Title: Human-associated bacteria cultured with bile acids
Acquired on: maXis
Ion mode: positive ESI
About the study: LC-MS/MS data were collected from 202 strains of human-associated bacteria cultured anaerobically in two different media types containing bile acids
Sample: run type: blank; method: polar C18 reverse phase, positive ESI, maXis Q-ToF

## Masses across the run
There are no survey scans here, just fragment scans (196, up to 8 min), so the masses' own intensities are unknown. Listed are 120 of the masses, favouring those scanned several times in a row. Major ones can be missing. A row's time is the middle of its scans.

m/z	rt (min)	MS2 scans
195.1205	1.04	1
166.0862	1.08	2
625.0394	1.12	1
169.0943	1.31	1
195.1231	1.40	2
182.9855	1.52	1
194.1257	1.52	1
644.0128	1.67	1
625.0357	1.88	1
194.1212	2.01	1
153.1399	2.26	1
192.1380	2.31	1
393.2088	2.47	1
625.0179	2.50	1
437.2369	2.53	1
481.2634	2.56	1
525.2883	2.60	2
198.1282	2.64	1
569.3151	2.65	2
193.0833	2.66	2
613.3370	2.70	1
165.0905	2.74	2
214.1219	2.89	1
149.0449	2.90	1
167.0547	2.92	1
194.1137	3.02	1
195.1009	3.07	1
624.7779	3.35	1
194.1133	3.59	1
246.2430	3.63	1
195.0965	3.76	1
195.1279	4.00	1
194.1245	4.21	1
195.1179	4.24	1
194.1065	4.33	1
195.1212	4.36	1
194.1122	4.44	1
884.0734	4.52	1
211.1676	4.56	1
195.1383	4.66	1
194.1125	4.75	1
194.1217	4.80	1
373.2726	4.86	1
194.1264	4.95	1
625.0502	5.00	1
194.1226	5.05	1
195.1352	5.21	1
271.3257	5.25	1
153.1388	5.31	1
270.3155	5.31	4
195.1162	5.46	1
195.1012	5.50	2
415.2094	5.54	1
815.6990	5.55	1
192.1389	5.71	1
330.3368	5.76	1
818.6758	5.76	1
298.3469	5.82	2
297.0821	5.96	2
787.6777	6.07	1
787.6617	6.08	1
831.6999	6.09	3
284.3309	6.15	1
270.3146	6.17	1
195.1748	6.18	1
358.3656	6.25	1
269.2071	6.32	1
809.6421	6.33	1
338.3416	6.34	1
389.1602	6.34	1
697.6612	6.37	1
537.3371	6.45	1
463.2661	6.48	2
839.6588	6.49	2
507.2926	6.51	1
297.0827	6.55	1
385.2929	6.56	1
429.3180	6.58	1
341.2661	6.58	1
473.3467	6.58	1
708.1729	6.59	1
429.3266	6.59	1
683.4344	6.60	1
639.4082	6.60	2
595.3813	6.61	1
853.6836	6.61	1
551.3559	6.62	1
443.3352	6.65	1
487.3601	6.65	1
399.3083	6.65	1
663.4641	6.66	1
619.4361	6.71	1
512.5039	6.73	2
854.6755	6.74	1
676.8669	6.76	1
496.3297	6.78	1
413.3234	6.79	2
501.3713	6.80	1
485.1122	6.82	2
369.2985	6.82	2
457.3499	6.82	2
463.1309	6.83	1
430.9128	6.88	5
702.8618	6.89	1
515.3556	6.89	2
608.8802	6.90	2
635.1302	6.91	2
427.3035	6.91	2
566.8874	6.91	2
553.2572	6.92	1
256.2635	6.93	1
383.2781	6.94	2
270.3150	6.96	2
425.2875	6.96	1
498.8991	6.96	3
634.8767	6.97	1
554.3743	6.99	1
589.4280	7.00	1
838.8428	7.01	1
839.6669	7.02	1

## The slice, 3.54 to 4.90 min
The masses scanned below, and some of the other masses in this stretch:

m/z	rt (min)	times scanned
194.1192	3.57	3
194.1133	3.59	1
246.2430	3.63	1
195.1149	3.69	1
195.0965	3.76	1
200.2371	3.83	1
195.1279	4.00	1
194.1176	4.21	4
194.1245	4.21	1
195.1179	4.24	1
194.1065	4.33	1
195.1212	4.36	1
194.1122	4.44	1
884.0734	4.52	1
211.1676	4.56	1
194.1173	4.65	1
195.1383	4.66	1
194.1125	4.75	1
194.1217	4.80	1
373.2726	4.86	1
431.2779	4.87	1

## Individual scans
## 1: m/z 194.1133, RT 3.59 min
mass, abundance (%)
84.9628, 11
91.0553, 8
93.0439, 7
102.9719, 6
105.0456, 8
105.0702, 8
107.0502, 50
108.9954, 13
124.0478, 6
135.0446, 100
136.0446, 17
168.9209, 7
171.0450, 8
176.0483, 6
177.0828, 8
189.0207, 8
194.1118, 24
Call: Formula: undetermined. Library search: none.

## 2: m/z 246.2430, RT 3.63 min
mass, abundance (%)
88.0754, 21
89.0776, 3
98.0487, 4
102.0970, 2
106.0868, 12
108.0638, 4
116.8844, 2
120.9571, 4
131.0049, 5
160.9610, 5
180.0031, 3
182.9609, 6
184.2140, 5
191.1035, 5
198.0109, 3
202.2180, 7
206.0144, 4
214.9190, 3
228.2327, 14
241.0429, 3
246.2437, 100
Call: C14H32NO2+; most likely C14H31NO2 as [M+H]+. No structure assigned.

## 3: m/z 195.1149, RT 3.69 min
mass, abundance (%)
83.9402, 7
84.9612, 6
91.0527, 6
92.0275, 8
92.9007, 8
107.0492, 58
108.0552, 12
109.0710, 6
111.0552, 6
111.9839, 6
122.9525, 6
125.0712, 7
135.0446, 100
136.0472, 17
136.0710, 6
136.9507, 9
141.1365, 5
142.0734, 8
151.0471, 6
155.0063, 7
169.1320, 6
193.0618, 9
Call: Small ions: 125.0712 C6H9N2O+. Formula: undetermined. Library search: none.

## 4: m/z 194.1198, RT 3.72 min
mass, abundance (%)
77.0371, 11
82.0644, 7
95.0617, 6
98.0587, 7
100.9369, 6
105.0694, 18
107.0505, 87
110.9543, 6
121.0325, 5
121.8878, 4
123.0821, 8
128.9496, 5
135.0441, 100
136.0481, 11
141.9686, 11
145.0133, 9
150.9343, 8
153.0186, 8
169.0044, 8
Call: Formula: undetermined. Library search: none.

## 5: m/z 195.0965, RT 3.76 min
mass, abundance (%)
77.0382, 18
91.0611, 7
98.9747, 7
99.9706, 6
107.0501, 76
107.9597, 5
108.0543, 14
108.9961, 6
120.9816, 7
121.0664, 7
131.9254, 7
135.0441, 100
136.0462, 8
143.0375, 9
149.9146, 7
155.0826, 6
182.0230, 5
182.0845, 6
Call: Small ions: 77.0382 C6H5+. Formula: undetermined. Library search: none.

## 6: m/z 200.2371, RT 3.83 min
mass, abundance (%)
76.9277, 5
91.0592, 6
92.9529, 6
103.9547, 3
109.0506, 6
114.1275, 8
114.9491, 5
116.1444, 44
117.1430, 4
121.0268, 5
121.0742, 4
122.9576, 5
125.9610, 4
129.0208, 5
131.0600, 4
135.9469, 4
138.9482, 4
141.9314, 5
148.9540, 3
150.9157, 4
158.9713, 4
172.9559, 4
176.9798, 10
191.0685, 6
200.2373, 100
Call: The ion is C13H30N+. A better scan would help confirm this.

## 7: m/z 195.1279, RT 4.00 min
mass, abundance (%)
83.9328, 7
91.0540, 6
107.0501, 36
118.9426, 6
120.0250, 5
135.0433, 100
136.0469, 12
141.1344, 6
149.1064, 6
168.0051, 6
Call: Formula: undetermined. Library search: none.

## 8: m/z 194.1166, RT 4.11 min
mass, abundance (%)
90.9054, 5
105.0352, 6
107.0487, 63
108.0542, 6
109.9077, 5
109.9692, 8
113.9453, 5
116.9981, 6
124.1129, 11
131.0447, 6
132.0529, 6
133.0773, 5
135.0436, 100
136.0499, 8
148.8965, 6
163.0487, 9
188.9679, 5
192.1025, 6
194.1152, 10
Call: The ion is C11H16NO2+. A better scan would help confirm this. Estimated probability 0.94.
Possible structures for C11H16NO2 [M]+ (probability):
  (4-carboxyphenyl)methyl-trimethylazanium, C[N+](C)(C)Cc1ccc(C(=O)O)cc1: 0.23
  C[N+](C)(C)CC(=O)c1ccc(O)cc1 (in silico): 0.05
  other: 0.72
Peak formulas, by exact mass:
  107.0487 = C7H7O+
  124.1129 = C8H14N+
  135.0436 = C8H7O2+
  194.1152 = C11H16NO2+ precursor

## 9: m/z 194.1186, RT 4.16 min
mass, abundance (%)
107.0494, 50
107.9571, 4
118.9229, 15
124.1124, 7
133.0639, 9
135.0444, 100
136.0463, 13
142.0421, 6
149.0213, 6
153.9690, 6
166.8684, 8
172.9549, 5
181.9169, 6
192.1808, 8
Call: The ion is C11H16NO2+. A better scan would help confirm this. Estimated probability 0.97.
Peak formulas, by exact mass:
  107.0494 = C7H7O+
  124.1124 = C8H14N+
  133.0639 = C9H9O+
  135.0444 = C8H7O2+

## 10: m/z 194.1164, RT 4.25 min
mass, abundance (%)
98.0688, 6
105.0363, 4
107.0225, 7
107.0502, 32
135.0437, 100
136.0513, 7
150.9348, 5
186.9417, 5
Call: The ion is C11H16NO2+. Estimated probability 0.99.
Peak formulas, by exact mass:
  135.0437 = C8H7O2+

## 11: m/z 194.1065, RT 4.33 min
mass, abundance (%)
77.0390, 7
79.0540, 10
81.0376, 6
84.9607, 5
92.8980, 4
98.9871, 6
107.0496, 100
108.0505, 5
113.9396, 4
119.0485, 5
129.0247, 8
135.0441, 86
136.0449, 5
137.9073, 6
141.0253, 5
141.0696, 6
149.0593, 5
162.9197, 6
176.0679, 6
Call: Formula: undetermined. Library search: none.

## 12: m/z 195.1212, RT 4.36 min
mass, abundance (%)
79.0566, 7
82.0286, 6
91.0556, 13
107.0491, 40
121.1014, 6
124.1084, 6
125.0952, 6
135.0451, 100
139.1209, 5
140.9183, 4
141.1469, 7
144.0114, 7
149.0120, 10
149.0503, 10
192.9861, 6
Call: Tentative composition C11H16NO2+. The selected precursor is its M+1 isotope peak.

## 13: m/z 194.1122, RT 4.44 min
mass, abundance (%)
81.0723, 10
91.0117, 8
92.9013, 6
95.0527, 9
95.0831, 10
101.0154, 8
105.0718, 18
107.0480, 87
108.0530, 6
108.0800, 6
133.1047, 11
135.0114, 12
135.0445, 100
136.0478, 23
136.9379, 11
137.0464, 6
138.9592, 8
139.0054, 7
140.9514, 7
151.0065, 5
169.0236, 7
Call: Formula: undetermined. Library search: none.

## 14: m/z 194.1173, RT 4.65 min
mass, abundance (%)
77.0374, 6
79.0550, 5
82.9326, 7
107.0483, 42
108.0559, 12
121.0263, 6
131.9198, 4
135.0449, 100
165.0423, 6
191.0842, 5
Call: The ion is C11H16NO2+. A better scan would help confirm this. Estimated probability 0.98.
Peak formulas, by exact mass:
  79.0550 = C6H7+
  107.0483 = C7H7O+
  135.0449 = C8H7O2+

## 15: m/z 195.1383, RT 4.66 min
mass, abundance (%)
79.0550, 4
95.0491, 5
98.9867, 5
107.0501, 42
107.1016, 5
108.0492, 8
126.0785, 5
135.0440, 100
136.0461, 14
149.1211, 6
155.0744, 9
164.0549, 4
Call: Tentative composition C12H19O2+. A better scan would help confirm this. Some main peaks are unassigned, so the spectrum may be mixed.

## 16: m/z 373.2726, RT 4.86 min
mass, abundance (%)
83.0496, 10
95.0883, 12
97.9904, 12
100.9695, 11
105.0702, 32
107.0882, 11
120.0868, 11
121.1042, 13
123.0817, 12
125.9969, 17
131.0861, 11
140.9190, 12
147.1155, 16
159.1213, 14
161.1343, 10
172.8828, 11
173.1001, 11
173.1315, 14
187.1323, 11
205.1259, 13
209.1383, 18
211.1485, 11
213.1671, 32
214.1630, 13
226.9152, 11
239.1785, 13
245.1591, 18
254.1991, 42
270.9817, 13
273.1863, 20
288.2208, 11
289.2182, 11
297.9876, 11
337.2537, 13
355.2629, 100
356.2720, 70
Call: The ion is C24H37O3+.

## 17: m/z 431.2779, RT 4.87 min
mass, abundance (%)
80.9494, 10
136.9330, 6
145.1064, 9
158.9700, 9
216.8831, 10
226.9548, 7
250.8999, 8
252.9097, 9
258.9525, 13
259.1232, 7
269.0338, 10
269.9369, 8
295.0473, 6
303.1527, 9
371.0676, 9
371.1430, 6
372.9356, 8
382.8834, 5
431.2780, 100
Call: The ion is C24H40NaO5+. A better scan would help confirm this.

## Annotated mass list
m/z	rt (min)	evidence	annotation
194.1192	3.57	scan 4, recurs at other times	no label (perhaps background, or a peak's tail)
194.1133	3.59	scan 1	no label
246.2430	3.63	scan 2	probably C14H31NO2 [M+H]+
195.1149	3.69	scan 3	no label
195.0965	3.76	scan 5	no label
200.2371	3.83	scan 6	probably C13H30N+
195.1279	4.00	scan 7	no label
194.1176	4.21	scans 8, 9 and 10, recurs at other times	probably C11H16NO2+ (perhaps background, or a peak's tail)
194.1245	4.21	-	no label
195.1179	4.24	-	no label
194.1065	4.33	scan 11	no label
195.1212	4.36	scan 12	perhaps an isotope peak of C11H16NO2+
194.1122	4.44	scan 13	no label
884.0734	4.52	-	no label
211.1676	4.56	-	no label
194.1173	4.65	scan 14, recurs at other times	probably C11H16NO2+ (perhaps background, or a peak's tail)
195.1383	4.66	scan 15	tentatively C12H19O2+ (the spectrum may be mixed)
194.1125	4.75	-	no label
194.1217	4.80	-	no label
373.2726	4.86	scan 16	probably C24H37O3+
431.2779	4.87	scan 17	probably C24H40NaO5+